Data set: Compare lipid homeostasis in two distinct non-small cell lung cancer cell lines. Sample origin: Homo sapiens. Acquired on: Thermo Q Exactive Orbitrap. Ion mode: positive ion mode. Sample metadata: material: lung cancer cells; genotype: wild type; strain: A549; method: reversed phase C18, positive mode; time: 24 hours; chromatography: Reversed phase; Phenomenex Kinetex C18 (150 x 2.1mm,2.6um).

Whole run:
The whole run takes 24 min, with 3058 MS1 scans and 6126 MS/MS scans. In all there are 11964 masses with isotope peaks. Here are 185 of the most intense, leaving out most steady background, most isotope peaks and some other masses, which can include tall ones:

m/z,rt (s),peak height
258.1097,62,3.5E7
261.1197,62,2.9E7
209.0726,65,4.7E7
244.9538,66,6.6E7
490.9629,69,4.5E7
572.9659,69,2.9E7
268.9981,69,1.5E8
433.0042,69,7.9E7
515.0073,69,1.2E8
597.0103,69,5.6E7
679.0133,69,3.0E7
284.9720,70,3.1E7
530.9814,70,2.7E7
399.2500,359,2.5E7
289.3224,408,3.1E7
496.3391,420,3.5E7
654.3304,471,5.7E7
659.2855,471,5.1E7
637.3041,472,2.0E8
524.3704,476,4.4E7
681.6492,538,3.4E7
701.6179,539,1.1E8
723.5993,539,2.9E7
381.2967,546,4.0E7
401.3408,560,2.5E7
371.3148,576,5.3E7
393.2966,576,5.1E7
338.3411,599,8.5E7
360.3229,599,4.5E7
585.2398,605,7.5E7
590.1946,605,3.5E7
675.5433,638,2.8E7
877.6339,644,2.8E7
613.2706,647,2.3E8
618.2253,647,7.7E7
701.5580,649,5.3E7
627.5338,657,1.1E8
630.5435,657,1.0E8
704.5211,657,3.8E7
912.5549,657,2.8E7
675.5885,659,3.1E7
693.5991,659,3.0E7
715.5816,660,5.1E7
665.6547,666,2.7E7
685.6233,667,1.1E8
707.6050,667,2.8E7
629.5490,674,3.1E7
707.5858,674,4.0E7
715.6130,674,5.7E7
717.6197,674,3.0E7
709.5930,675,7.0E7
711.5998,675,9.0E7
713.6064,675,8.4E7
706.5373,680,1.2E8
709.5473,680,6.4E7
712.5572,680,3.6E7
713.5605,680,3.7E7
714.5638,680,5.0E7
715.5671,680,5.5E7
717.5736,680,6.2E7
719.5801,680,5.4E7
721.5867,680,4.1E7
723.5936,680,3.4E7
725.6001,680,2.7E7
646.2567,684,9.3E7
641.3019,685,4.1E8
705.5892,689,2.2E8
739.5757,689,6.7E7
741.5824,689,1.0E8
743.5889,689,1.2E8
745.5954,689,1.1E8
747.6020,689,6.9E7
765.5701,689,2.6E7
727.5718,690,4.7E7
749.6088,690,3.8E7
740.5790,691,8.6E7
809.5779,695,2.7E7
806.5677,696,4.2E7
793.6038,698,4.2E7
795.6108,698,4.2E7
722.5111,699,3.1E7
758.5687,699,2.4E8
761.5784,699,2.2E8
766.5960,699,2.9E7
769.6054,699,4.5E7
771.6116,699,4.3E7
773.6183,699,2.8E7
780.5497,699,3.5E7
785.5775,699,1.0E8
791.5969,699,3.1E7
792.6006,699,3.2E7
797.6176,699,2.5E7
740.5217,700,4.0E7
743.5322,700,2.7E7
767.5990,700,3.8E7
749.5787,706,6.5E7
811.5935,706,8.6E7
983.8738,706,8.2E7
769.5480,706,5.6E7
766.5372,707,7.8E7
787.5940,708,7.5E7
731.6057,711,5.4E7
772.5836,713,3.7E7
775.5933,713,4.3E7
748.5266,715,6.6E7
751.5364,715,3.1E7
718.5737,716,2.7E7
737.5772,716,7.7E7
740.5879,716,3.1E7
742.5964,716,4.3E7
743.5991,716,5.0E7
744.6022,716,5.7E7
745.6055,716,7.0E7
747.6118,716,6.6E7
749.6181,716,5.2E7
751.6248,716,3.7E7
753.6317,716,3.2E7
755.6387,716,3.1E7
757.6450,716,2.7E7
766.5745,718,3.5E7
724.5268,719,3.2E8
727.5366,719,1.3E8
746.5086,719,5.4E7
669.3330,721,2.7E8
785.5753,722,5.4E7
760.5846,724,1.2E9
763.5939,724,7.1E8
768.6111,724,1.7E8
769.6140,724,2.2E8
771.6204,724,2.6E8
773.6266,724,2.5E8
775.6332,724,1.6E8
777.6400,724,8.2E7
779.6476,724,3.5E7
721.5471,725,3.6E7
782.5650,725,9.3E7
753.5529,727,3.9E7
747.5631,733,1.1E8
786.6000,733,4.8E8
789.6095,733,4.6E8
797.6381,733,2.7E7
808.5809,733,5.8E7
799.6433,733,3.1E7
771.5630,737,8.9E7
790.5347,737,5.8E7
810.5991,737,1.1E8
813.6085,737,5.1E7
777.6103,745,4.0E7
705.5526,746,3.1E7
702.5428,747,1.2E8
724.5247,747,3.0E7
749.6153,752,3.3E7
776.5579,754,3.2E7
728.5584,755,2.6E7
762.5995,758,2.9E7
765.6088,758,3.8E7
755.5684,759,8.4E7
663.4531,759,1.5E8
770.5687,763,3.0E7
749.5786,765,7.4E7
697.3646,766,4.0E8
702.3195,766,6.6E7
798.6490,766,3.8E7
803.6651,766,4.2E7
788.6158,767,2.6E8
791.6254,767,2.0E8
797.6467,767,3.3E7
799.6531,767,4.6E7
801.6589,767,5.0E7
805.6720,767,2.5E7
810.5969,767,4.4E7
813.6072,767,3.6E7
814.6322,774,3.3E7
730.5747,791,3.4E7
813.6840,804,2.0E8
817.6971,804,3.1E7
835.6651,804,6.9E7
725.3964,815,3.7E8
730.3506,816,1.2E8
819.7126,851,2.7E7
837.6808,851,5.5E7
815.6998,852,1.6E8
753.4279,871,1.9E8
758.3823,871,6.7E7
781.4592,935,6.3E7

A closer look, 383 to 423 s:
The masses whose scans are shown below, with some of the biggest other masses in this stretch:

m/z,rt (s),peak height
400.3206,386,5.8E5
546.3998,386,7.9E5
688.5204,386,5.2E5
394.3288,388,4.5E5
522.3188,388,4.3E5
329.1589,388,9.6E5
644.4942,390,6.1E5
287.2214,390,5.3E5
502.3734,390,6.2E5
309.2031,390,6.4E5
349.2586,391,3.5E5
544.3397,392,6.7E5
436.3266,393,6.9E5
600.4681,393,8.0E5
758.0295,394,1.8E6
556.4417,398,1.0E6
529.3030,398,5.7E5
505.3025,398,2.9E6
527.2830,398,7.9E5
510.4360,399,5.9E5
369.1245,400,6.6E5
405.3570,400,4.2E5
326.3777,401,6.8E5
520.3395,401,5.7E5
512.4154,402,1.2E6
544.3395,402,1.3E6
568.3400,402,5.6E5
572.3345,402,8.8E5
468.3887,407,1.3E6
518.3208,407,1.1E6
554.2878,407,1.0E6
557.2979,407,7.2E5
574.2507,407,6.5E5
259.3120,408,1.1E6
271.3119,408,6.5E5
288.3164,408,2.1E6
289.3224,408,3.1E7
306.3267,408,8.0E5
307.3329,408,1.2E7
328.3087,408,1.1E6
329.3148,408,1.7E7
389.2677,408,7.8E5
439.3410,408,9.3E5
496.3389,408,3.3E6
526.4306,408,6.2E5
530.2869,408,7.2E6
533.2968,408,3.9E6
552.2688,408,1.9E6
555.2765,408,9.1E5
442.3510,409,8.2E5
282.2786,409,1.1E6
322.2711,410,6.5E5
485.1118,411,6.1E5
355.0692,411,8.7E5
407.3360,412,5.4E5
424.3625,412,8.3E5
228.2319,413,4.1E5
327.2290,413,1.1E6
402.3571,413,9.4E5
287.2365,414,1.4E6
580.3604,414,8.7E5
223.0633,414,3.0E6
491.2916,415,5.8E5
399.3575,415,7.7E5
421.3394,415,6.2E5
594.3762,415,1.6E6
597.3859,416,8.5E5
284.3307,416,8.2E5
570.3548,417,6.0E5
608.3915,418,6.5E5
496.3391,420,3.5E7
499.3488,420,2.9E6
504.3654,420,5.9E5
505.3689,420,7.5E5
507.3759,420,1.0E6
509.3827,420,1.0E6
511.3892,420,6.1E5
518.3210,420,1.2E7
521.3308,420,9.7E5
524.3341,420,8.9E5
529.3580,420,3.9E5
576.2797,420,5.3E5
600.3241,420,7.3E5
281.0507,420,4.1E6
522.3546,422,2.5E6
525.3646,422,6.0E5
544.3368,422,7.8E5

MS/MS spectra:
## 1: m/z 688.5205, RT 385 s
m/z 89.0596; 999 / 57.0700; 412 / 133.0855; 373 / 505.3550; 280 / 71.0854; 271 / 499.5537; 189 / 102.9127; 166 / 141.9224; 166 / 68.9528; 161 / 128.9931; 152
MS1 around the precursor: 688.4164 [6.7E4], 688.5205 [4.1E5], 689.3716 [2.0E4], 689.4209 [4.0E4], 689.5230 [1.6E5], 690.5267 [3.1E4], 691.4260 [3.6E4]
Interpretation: C34H74NO12+; most likely C34H70O12 as [M+NH4]+. No structure assigned. Confidence 0.72.
Peak formulas, by exact mass:
57.0700 C4H9+
71.0854 C5H11+
89.0596 C4H9O2+
133.0855 C6H13O3+
Chance of each structure for C34H70O12 [M+NH4]+:
CCCCCCCCCCCCOCCOCCOCCOCCOCCOCCOCCOCCOCCOCCOCCO: 0.12
none of these: 0.88

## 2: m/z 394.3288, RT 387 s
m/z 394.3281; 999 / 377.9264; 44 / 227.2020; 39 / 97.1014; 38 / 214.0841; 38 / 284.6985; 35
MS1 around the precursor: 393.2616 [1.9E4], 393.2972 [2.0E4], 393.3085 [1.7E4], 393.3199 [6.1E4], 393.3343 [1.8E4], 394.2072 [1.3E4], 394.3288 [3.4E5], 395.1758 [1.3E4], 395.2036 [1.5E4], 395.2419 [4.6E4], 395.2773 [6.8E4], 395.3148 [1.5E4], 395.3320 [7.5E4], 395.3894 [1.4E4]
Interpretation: Ion formula C22H45NNaO3+; adduct and structure open. This ion alone may not settle the call.

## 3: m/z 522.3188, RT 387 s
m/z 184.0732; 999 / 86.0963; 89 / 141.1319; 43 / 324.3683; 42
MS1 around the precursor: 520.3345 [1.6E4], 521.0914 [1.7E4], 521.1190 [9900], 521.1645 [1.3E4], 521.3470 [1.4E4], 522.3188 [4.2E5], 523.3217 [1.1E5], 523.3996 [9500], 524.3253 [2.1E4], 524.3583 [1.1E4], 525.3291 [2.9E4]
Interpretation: Probably PC 17:1, C25H49NO8P, as [M]+. Confidence 0.81.
Peak formulas, by exact mass:
86.0963 C5H12N+
184.0732 C5H15NO4P+

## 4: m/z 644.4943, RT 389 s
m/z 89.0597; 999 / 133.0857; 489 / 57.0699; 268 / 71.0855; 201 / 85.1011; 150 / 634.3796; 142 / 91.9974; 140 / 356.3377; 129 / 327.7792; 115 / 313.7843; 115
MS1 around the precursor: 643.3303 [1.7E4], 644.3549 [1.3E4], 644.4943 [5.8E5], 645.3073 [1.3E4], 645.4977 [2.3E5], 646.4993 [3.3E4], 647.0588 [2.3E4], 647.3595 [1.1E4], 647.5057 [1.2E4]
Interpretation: Tentatively CCCCCCCCCCCCOCCOCCOCCOCCOCCOCCOCCOCCOCCOCCO or a related isomer (C32H66O11, [M+NH4]+). Confidence 0.63. Class: Organooxygen compounds.
Peak formulas, by exact mass:
57.0699 C4H9+
71.0855 C5H11+
85.1011 C6H13+
89.0597 C4H9O2+
133.0857 C6H13O3+

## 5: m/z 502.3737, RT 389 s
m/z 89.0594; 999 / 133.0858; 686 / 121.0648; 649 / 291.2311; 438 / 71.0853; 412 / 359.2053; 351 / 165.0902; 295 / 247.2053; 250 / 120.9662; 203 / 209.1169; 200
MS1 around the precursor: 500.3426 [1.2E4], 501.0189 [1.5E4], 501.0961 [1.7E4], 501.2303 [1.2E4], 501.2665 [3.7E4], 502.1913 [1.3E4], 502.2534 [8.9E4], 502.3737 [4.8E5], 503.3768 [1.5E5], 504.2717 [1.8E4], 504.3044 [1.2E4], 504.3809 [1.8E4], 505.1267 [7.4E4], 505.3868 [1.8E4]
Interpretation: C27H52NO7+; most likely C27H48O7 as [M+NH4]+. No structure assigned. Confidence 0.95. Class: Benzene and substituted derivatives.
Peak formulas, by exact mass:
71.0853 C5H11+
121.0648 C8H9O+
165.0902 C10H13O2+
209.1169 C12H17O3+
247.2053 C17H27O+
359.2053 C18H31O7+
Chance of each structure for C27H48O7 [M+NH4]+:
CCCCCCC(C)(C)c1ccc(OCCOCCOCCOCCOCCOCCO)cc1: 0.21
CCCCCCCCCc1ccc(OCCOCCOCCOCCOCCOCCO)cc1: 0.14
none of these: 0.65

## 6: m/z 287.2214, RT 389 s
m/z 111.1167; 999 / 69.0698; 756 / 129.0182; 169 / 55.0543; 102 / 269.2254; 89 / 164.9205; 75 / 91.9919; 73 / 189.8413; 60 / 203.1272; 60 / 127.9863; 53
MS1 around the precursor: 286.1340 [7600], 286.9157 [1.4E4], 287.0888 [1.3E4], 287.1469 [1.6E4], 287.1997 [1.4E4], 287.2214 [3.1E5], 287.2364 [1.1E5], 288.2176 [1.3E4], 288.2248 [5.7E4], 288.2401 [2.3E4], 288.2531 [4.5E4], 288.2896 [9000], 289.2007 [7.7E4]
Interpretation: [M+H]+ of C16H30O4, probably 2,2,4-Trimethyl-1,3-pentadienol diisobutyrate, CC(C)C(=O)OCC(C)(C)C(OC(=O)C(C)C)C(C)C. Confidence 0.89. Class: Carboxylic acids and derivatives.
Peak formulas, by exact mass:
55.0543 C4H7+
69.0698 C5H9+
111.1167 C8H15+
203.1272 C10H19O4+ (C6H12 lost)
Chance of each structure for C16H30O4 [M+H]+:
2,2,4-Trimethyl-1,3-pentadienol diisobutyrate, CC(C)C(=O)OCC(C)(C)C(OC(=O)C(C)C)C(C)C: 0.89
none of these: 0.11

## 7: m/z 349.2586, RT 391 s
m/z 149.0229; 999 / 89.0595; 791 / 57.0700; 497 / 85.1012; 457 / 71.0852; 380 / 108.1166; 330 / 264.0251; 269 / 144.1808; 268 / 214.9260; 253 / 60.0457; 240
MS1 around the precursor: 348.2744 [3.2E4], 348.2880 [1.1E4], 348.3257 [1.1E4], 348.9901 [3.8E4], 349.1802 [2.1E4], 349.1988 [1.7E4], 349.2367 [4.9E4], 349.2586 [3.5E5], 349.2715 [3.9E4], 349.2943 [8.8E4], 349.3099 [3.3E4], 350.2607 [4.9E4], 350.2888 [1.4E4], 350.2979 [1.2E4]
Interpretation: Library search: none. No formula scored well. Small ions: 89.0595 C4H9O2+, 85.1012 C6H13+, 71.0852 C5H11+, 57.0700 C4H9+. Possible markers: 89.0595 (polyethylene glycol unit).

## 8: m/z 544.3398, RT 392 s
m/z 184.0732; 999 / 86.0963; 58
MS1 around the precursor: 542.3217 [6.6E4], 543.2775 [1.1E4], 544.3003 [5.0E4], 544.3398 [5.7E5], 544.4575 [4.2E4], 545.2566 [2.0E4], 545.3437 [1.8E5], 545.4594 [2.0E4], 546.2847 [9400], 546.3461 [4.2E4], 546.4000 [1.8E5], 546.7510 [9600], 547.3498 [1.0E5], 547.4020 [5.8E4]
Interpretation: Probably LPC 20:4, C28H50NO7P, as [M+H]+. Confidence 0.75.
Peak formulas, by exact mass:
86.0963 C5H12N+
184.0732 C5H15NO4P+

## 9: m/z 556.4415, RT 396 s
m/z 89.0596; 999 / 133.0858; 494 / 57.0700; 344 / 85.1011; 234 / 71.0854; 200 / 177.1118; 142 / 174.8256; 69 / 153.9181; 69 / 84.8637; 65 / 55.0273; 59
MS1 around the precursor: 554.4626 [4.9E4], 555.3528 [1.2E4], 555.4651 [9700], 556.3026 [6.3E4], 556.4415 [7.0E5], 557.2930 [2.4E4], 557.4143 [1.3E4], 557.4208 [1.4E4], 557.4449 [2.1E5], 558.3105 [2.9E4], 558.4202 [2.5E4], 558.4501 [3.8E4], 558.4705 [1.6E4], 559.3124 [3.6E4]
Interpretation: Likely Octaethylene glycol monododecyl ether, CCCCCCCCCCCCOCCOCCOCCOCCOCCOCCOCCOCCO or a close isomer (C28H58O9, [M+NH4]+). Confidence 0.73. Class: Organooxygen compounds.
Peak formulas, by exact mass:
57.0700 C4H9+
71.0854 C5H11+
85.1011 C6H13+
89.0596 C4H9O2+
133.0858 C6H13O3+
177.1118 C8H17O4+

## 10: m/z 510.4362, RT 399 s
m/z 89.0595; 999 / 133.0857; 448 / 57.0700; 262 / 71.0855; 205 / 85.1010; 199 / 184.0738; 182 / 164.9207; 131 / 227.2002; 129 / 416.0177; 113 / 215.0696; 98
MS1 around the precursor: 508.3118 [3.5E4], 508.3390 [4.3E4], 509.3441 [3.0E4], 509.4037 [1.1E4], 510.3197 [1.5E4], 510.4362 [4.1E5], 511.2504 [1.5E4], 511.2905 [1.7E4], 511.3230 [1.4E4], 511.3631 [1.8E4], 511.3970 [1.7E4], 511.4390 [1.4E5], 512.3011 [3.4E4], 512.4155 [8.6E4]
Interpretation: Tentatively CCCCCCCCCCCCCCCOCCOCCOCCOCCOCCOCCO or a related isomer (C27H56O7, [M+NH4]+). Confidence 0.52. Class: Organooxygen compounds.
Peak formulas, by exact mass:
57.0700 C4H9+
71.0855 C5H11+
85.1010 C6H13+
227.2002 C14H27O2+
Chance of each structure for C27H56O7 [M+NH4]+:
CCCCCCCCCCCCCCCOCCOCCOCCOCCOCCOCCO: 0.37
none of these: 0.63

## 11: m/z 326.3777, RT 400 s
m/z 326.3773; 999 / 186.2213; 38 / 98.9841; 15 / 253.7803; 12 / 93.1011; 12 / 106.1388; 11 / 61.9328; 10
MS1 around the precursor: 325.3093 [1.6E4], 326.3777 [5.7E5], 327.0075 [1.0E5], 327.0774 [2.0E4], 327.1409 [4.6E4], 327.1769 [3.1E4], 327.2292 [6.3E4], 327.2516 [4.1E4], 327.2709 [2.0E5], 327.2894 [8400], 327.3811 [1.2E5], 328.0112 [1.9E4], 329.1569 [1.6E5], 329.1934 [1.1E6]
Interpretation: Tentatively Didecyl-dimethylammonium, CCCCCCCCCC[N+](C)(C)CCCCCCCCCC or a related isomer (C22H48N, [M]+).

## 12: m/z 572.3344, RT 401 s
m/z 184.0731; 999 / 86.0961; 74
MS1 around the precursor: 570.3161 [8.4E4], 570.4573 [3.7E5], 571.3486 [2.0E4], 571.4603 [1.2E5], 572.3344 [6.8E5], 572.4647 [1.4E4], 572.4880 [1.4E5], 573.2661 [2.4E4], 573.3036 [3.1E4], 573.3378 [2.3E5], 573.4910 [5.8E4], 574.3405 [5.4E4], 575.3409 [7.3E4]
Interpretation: Best ion formula, uncertain: C29H51NO8P+. Confidence 0.64.
Peak formulas, by exact mass:
86.0961 C5H12N+
184.0731 C5H15NO4P+

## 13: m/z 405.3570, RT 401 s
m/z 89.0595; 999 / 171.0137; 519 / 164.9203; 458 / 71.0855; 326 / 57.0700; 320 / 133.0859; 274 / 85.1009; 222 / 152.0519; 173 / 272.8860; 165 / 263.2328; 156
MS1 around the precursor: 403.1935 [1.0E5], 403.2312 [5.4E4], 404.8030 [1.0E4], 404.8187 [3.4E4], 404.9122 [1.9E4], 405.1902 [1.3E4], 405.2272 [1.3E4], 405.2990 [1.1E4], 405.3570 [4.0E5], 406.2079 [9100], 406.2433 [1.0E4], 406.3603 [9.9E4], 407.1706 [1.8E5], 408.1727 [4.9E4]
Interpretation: Best ion formula, uncertain: C23H49O5+. This spectrum alone may not be enough to confirm it. Confidence 0.73.
Peak formulas, by exact mass:
57.0700 C4H9+
71.0855 C5H11+
85.1009 C6H13+
Chance of each structure for C23H48O5 [M+H]+:
2-[2-[2-(2-pentadecoxyethoxy)ethoxy]ethoxy]ethanol, CCCCCCCCCCCCCCCOCCOCCOCCOCCO: 0.38
none of these: 0.62

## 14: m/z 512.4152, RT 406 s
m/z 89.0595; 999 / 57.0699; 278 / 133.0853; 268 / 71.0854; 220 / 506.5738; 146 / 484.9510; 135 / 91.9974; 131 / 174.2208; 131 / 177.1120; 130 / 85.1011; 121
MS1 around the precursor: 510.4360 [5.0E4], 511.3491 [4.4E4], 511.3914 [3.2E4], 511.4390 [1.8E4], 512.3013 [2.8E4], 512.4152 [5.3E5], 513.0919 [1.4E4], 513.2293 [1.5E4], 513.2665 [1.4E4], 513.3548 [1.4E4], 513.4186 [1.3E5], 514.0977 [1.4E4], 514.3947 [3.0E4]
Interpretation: Tentatively Dodecylheptaglycol, CCCCCCCCCCCCOCCOCCOCCOCCOCCOCCOCCO or a related isomer (C26H54O8, [M+NH4]+). Confidence 0.52. Class: Organooxygen compounds.
Peak formulas, by exact mass:
57.0699 C4H9+
71.0854 C5H11+
85.1011 C6H13+
89.0595 C4H9O2+
133.0853 C6H13O3+
177.1120 C8H17O4+
Chance of each structure for C26H54O8 [M+NH4]+:
Dodecylheptaglycol, CCCCCCCCCCCCOCCOCCOCCOCCOCCOCCOCCO: 0.48
none of these: 0.52

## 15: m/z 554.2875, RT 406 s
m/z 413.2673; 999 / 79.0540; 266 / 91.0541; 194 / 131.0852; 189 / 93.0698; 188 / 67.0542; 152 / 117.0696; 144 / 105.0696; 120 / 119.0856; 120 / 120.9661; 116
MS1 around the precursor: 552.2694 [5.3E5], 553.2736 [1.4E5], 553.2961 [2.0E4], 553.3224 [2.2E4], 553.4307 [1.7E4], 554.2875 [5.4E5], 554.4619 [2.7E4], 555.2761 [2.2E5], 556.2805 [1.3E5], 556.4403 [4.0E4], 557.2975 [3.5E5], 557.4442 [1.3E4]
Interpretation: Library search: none. No formula scored well. Neutral losses: C2H8NO4P to 413.2673. Small ions: 131.0852 C10H11+, 119.0856 C9H11+, 117.0696 C9H9+, 105.0696 C8H9+, 93.0698 C7H9+, 91.0541 C7H7+, 79.0540 C6H7+, 67.0542 C5H7+. Possible markers: 91.0541 (benzyl or tropylium).

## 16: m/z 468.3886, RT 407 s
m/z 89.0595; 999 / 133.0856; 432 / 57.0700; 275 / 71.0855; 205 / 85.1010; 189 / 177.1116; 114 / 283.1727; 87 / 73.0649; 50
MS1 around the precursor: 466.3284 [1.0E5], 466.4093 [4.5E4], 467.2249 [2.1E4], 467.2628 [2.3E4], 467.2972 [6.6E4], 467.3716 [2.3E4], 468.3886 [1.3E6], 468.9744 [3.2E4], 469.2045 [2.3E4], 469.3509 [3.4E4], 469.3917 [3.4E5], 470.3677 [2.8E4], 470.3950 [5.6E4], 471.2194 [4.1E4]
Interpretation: Tentatively Hexaethylene glycol monododecyl ether, CCCCCCCCCCCCOCCOCCOCCOCCOCCOCCO or a related isomer (C24H50O7, [M+NH4]+). Confidence 0.55. Class: Organooxygen compounds.
Peak formulas, by exact mass:
57.0700 C4H9+
71.0855 C5H11+
73.0649 C4H9O+
85.1010 C6H13+

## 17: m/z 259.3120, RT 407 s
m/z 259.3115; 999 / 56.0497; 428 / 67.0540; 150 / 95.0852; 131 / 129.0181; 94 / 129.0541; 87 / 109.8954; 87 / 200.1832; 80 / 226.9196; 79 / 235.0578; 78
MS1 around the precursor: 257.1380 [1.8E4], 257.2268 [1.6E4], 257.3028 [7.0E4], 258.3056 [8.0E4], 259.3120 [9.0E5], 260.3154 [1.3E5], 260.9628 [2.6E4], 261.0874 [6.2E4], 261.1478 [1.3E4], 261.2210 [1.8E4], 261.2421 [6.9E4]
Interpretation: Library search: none. No formula scored well. Small ions: 56.0497 C3H6N+.

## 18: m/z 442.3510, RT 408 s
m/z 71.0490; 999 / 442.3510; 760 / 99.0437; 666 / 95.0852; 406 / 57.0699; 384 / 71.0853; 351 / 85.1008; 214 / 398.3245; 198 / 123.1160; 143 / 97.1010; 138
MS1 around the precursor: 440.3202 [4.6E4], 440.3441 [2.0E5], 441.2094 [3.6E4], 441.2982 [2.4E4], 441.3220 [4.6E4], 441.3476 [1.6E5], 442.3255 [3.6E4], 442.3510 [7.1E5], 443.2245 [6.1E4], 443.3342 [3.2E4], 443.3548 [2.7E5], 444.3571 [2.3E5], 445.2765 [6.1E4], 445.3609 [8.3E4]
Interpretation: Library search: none. Tentative formulas, best first: C25H48NO5+ 0.46. Small ions: 123.1160 C9H15+, 99.0437 C5H7O2+, 97.1010 C7H13+, 95.0852 C7H11+, 85.1008 C6H13+, 71.0853 C5H11+, 71.0490 C4H7O+, 57.0699 C4H9+.

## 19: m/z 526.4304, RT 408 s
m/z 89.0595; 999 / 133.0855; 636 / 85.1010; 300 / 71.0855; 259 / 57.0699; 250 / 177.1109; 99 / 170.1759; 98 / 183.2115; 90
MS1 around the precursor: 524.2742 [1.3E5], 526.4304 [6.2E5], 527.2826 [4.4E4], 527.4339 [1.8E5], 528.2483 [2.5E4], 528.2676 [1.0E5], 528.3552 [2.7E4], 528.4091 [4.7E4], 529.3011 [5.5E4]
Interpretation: Tentatively CCCCCCCCCCCCCOCCOCCOCCOCCOCCOCCOCCO or a related isomer (C27H56O8, [M+NH4]+). Confidence 0.70. Class: Organooxygen compounds.
Peak formulas, by exact mass:
57.0699 C4H9+
71.0855 C5H11+
85.1010 C6H13+

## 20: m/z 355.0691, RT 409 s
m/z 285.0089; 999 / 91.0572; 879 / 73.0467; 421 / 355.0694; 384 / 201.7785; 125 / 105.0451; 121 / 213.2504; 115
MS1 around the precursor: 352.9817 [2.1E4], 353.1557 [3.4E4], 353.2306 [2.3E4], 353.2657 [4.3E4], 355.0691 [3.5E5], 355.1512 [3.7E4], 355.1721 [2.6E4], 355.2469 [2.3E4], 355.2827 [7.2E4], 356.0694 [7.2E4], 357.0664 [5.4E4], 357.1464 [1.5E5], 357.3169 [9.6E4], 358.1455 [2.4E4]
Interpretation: Likely siloxane background ion. Confidence 0.95.

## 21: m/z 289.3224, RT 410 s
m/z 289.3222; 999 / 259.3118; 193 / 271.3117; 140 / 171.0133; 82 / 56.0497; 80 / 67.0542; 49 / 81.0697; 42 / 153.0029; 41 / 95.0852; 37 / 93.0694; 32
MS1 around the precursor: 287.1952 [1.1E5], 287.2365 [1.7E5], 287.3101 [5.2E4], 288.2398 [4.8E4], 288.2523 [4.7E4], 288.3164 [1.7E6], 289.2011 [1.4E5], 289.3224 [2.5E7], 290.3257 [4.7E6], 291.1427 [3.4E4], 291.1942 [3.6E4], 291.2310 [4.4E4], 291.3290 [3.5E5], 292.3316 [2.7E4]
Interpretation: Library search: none. No formula scored well. Neutral losses: H2O to 271.3117, CH2O to 259.3118. Small ions: 81.0697 C6H9+, 67.0542 C5H7+, 56.0497 C3H6N+.

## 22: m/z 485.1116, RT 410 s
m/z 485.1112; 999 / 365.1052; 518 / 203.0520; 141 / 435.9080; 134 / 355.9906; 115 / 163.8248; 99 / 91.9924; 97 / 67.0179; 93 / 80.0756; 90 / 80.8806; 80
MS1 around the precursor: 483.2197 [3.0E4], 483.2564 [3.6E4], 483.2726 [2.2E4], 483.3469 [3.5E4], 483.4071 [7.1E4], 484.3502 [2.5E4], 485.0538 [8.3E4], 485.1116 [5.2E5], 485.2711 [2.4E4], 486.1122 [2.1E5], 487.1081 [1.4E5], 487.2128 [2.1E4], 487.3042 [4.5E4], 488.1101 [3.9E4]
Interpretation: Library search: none. No formula scored well. Small ions: 67.0179 C4H3O+.

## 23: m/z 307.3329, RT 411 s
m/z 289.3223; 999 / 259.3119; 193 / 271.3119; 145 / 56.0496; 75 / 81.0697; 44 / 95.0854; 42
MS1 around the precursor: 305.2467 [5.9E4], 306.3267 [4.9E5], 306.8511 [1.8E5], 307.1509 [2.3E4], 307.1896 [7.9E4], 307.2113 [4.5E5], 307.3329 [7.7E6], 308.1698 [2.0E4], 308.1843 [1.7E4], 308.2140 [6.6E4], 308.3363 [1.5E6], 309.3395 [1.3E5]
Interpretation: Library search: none. No formula scored well. Neutral losses: H2O to 289.3223, 2 H2O to 271.3119. Small ions: 56.0496 C3H6N+.

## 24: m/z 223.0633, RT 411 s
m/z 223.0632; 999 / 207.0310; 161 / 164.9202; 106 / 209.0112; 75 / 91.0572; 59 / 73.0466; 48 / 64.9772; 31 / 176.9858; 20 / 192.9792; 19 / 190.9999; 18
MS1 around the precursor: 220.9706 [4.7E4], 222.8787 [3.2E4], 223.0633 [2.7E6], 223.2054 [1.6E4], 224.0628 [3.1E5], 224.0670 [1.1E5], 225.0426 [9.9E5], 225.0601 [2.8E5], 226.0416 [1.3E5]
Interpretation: Likely siloxane background ion. Confidence 0.95.

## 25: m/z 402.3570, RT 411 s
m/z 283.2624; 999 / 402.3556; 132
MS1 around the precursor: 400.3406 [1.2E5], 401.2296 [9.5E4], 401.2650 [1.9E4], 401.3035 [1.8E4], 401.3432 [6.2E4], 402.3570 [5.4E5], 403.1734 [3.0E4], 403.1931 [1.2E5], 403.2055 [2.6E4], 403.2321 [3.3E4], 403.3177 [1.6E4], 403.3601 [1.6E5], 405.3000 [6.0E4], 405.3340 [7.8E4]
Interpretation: Best ion formula, uncertain: C23H48NO4+. A better scan would help confirm this. Confidence 0.88.
Peak formulas, by exact mass:
283.2624 C18H35O2+
402.3556 precursor
Chance of each structure:
2-hexadecanoyloxyethyl-bis(2-hydroxyethyl)-methylazanium, CCCCCCCCCCCCCCCC(=O)OCC[N+](C)(CCO)CCO as [M]+: 0.12
12-(oxan-2-yloxy)octadecanoic acid, CCCCCCC(CCCCCCCCCCC(=O)O)OC1CCCCO1 as [M+NH4]+: 0.03
none of these: 0.85

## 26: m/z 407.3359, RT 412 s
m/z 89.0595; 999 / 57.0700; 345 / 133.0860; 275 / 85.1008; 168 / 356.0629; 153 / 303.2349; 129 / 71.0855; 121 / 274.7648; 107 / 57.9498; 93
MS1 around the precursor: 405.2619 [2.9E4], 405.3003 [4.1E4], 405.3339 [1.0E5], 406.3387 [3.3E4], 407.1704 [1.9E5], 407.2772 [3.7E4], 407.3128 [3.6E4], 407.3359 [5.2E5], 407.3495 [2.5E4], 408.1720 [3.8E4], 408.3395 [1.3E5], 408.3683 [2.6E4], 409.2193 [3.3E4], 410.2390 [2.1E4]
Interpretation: Likely Laureth-5, CCCCCCCCCCCCOCCOCCOCCOCCOCCO or a close isomer (C22H46O6, [M+H]+). Confidence 0.87. Class: Organooxygen compounds.
Peak formulas, by exact mass:
57.0700 C4H9+
71.0855 C5H11+
85.1008 C6H13+

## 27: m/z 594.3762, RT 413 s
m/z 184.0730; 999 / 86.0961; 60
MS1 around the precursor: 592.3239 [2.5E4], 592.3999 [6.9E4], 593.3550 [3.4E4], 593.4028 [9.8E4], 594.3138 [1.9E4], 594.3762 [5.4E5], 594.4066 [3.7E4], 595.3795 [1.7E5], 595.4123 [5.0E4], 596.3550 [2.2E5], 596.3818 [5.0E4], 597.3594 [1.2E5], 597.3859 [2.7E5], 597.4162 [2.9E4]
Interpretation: Tentatively the lipid PC 21:1;O (C29H56NO9P, [M+H]+). Confidence 0.69.
Peak formulas, by exact mass:
86.0961 C5H12N+
184.0730 C5H15NO4P+

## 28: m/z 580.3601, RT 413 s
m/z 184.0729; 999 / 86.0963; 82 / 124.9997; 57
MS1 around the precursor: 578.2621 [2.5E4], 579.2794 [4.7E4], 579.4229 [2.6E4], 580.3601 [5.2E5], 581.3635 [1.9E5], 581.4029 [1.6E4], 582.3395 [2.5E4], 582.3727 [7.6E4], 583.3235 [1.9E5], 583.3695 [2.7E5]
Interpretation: C28H55NO9P+; most likely C28H54NO9P as [M+H]+. No structure assigned. Confidence 0.92. Class: Glycerophospholipids.
Peak formulas, by exact mass:
86.0963 C5H12N+
124.9997 C2H6O4P+
184.0729 C5H15NO4P+

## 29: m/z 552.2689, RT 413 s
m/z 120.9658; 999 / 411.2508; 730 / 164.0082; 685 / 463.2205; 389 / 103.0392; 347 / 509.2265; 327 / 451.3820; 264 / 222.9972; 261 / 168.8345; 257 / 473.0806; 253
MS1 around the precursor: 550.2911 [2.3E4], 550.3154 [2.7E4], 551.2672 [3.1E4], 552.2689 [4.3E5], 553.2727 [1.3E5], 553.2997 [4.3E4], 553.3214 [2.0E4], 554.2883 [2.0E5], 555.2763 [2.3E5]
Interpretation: C26H44NNaO8P+; most likely C26H44NO8P as [M+Na]+. No structure assigned. Confidence 0.91. Class: Glycerophospholipids.
Peak formulas, by exact mass:
103.0392 C4H7O3+
164.0082 C2H8NNaO4P+
222.9972 C4H9NaO7P+
463.2205 C23H37NaO6P+ (C3H7NO2 lost)
509.2265 C24H39NaO8P+ (C2H5N lost)
Chance of each structure for C26H44NO8P [M+Na]+:
CCCCCC=CCC=CCC=CCC=CCCCC(=O)OC(COC=O)COP(=O)(O)OCCN (in silico): 0.14
CCCCCC=CCC=CCC=CCC=CCCCC(=O)OCC(COP(=O)(O)OCCN)OC=O (in silico): 0.06
none of these: 0.80

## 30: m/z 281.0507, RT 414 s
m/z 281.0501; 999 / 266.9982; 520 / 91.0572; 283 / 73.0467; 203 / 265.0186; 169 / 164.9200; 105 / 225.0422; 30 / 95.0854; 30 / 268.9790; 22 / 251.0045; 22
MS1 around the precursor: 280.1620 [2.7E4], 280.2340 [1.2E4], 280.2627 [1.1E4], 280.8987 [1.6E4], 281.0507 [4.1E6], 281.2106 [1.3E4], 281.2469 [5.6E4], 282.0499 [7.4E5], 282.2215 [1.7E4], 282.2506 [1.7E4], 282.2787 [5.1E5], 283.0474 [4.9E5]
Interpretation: Likely siloxane background ion. Confidence 0.95.

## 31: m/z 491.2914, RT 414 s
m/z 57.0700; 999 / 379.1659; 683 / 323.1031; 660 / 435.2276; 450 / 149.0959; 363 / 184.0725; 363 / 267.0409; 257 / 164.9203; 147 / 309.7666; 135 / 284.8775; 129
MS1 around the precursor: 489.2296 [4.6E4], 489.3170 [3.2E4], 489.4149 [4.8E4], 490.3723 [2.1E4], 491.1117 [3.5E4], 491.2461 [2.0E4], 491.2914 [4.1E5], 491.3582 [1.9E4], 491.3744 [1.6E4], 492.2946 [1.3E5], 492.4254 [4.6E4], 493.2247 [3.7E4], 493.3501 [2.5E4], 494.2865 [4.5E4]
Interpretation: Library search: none. Tentative formulas, best first: C28H44O5P+ 0.53. Top candidate: [M+H]+ of C28H43O5P. Assuming C28H44O5P+: assigned ions: 435.2276 C24H36O5P+, 379.1659 C20H28O5P+, 323.1031 C16H20O5P+, 267.0409 C12H12O5P+, 149.0959 C10H13O+, 57.0700 C4H9+. Neutral losses: C4H8 to 435.2276.

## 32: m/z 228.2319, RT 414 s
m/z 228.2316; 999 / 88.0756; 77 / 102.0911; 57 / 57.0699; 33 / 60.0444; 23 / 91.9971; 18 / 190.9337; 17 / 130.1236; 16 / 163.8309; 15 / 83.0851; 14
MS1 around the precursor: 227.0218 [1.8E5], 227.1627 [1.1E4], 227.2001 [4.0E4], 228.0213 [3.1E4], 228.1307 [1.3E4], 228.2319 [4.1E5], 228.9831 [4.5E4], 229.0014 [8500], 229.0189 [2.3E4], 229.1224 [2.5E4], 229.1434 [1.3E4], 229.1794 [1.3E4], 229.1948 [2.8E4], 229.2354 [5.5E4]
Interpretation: Tentatively Tetradecanamide, CCCCCCCCCCCCCC(N)=O or a related isomer (C14H29NO, [M+H]+). Confidence 0.56.
Peak formulas, by exact mass:
57.0699 C4H9+
60.0444 C2H6NO+
83.0851 C6H11+
88.0756 C4H10NO+
102.0911 C5H12NO+
228.2316 precursor

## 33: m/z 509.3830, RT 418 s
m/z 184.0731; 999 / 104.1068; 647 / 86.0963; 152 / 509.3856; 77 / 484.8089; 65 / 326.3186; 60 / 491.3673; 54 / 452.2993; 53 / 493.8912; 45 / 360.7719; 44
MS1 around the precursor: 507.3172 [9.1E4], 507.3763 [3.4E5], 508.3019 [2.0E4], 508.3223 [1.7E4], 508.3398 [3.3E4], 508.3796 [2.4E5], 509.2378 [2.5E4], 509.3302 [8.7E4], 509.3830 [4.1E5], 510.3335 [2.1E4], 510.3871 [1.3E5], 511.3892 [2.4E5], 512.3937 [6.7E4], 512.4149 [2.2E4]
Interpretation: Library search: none. No formula scored well. Small ions: 104.1068 C5H14NO+, 86.0963 C5H12N+. Possible markers: 104.1068 (choline).

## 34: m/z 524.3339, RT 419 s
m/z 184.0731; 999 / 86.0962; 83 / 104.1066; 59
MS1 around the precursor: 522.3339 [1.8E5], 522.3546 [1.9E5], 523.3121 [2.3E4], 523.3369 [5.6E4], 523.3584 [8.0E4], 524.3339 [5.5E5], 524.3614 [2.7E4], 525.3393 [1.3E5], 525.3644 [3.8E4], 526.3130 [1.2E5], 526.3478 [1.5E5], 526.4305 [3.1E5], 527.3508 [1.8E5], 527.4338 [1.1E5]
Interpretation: C25H51NO8P+; most likely C25H50NO8P as [M+H]+. No structure assigned. Confidence 0.82. Class: Glycerophospholipids.
Peak formulas, by exact mass:
86.0962 C5H12N+
104.1066 C5H14NO+
184.0731 C5H15NO4P+

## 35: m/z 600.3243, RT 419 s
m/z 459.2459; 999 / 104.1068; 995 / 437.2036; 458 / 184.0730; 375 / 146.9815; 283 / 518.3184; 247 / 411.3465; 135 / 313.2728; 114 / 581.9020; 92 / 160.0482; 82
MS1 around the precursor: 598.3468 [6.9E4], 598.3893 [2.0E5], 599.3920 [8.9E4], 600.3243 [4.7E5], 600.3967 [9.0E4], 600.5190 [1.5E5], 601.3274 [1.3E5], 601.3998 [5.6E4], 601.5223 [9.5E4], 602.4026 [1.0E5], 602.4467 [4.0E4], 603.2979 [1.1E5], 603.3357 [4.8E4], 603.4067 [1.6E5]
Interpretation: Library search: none. No formula scored well. Small ions: 104.1068 C5H14NO+. Possible markers: 104.1068 (choline).

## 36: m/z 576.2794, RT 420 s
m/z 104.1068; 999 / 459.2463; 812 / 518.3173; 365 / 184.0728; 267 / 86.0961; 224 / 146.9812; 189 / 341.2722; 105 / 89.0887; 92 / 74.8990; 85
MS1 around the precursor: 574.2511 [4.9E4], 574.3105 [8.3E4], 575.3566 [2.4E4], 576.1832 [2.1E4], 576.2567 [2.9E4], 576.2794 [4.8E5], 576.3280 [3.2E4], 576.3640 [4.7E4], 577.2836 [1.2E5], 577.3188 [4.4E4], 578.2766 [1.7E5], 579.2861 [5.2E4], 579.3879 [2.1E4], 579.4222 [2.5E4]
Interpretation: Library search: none. No formula scored well. Small ions: 104.1068 C5H14NO+, 86.0961 C5H12N+. Possible markers: 104.1068 (choline).

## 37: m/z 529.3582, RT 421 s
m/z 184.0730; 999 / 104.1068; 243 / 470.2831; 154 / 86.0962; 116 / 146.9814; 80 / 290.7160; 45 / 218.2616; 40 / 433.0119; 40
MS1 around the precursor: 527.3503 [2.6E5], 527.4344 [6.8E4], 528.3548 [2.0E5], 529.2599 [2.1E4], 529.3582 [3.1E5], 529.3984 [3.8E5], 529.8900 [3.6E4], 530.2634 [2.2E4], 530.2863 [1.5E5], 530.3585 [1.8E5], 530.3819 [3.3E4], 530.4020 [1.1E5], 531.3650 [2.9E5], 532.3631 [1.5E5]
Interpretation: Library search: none. No formula scored well. Small ions: 104.1068 C5H14NO+, 86.0962 C5H12N+. Possible markers: 104.1068 (choline). The spectrum may be mixed.

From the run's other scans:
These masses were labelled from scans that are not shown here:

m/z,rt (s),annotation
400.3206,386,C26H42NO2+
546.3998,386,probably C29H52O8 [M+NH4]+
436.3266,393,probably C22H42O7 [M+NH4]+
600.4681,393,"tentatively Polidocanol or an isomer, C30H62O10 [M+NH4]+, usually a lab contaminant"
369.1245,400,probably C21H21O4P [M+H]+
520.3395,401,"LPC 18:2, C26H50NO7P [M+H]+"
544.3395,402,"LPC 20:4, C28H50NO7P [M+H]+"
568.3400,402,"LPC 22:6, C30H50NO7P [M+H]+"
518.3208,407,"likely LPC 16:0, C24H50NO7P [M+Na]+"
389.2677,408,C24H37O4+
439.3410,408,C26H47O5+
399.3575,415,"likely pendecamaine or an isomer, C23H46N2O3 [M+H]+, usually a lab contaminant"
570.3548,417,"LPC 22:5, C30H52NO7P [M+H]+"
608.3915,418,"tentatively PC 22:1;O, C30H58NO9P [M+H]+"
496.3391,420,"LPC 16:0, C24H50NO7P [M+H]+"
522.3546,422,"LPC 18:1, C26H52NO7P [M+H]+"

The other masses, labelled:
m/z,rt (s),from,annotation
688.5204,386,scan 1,probably C34H70O12 [M+NH4]+
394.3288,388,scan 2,probably C22H45NNaO3+
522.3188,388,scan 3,"likely PC 17:1, C25H49NO8P [M]+"
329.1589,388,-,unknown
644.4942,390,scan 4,"tentatively CCCCCCCCCCCCOCCOCCOCCOCCOCCOCCOCCOCCOCCOCCO or an isomer, C32H66O11 [M+NH4]+, usually a lab contaminant"
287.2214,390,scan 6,"likely 2,2,4-Trimethyl-1,3-pentadienol diisobutyrate, C16H30O4 [M+H]+, usually a lab contaminant"
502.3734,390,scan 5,probably C27H48O7 [M+NH4]+
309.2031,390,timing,"probably [M+Na]+ of the molecule that gives 287.2214 (C16H30O4), usually a lab contaminant"
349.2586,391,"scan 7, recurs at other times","unknown (perhaps background, or a peak's tail)"
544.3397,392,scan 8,"likely LPC 20:4, C28H50NO7P [M+H]+"
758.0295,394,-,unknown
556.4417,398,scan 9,"likely Octaethylene glycol monododecyl ether or an isomer, C28H58O9 [M+NH4]+, usually a lab contaminant"
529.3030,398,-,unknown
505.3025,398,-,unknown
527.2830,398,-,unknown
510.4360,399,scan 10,"tentatively CCCCCCCCCCCCCCCOCCOCCOCCOCCOCCOCCO or an isomer, C27H56O7 [M+NH4]+, usually a lab contaminant"
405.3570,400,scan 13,tentatively C23H49O5+
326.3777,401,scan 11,"tentatively Didecyl-dimethylammonium or an isomer, C22H48N [M]+, usually a lab contaminant"
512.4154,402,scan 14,"tentatively Dodecylheptaglycol or an isomer, C26H54O8 [M+NH4]+, usually a lab contaminant"
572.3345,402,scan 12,tentatively C29H51NO8P+
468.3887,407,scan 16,"tentatively Hexaethylene glycol monododecyl ether or an isomer, C24H50O7 [M+NH4]+, usually a lab contaminant"
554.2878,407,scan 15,unknown
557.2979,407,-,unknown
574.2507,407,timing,probably [M+2Na-H]+ of the molecule that gives 552.2688 (C26H44NO8P)
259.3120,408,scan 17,unknown
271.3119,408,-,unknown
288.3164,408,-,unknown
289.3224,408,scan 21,unknown
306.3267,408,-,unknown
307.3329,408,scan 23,unknown
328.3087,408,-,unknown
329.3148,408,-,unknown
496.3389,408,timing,probably [M+H]+ of the molecule that gives 518.3208 (likely LPC 16:0)
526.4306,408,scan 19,"tentatively CCCCCCCCCCCCCOCCOCCOCCOCCOCCOCCOCCO or an isomer, C27H56O8 [M+NH4]+, usually a lab contaminant"
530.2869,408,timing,probably [M+H]+ of the molecule that gives 552.2688 (C26H44NO8P)
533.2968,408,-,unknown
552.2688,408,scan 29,probably C26H44NO8P [M+Na]+
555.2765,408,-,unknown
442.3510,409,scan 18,unknown
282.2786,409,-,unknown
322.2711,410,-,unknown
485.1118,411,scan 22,unknown
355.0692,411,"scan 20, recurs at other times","probably a siloxane background ion (perhaps background, or a peak's tail)"
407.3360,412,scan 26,"likely Laureth-5 or an isomer, C22H46O6 [M+H]+, usually a lab contaminant"
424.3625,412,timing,"probably [M+NH4]+ of the molecule that gives 407.3360 (likely Laureth-5 or an isomer), usually a lab contaminant"
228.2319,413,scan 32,"tentatively Tetradecanamide or an isomer, C14H29NO [M+H]+, usually a lab contaminant"
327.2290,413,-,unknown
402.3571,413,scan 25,tentatively C23H48NO4+
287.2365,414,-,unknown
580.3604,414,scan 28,probably C28H54NO9P [M+H]+
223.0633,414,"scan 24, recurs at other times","probably a siloxane background ion (perhaps background, or a peak's tail)"
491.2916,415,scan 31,unknown
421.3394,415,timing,"probably [M+Na]+ of the molecule that gives 399.3575 (likely pendecamaine or an isomer), usually a lab contaminant"
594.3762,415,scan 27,"tentatively PC 21:1;O, C29H56NO9P [M+H]+"
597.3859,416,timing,probably [M+NH4]+ of the molecule that gives 580.3604 (C28H54NO9P)
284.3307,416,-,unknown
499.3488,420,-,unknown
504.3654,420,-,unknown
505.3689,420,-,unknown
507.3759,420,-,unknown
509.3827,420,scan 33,unknown
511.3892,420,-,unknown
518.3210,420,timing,probably [M+Na]+ of the molecule that gives 496.3391 (LPC 16:0)
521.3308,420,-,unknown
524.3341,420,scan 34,probably C25H50NO8P [M+H]+
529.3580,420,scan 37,unknown
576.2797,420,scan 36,unknown
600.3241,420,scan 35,unknown
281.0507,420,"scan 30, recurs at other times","probably a siloxane background ion (perhaps background, or a peak's tail)"
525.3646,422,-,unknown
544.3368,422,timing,probably [M+Na]+ of the molecule that gives 522.3546 (LPC 18:1)

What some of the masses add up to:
- At 390 s, 2 masses probably come from one molecule, likely 2,2,4-Trimethyl-1,3-pentadienol diisobutyrate (C16H30O4), usually a lab contaminant: 287.2214 [M+H]+ and 309.2031 [M+Na]+.
- At 407 s, 2 masses probably come from one molecule, likely LPC 16:0 (C24H50NO7P): 518.3208 [M+Na]+ and 496.3389 [M+H]+.
- At 408 s, 3 masses probably come from one molecule, C26H44NO8P: 552.2688 [M+Na]+, 530.2869 [M+H]+ and 574.2507 [M+2Na-H]+.
- At 412 s, 2 masses probably come from one molecule, likely Laureth-5 or an isomer (C22H46O6), usually a lab contaminant: 407.3360 [M+H]+ and 424.3625 [M+NH4]+.
- At 414 s, 2 masses probably come from one molecule, C28H54NO9P: 580.3604 [M+H]+ and 597.3859 [M+NH4]+.
- At 415 s, 2 masses probably come from one molecule, likely pendecamaine or an isomer (C23H46N2O3), usually a lab contaminant: 399.3575 [M+H]+ and 421.3394 [M+Na]+.
- At 420 s, 2 masses probably come from one molecule, LPC 16:0 (C24H50NO7P): 496.3391 [M+H]+ and 518.3210 [M+Na]+.
- At 422 s, 2 masses probably come from one molecule, LPC 18:1 (C26H52NO7P): 522.3546 [M+H]+ and 544.3368 [M+Na]+.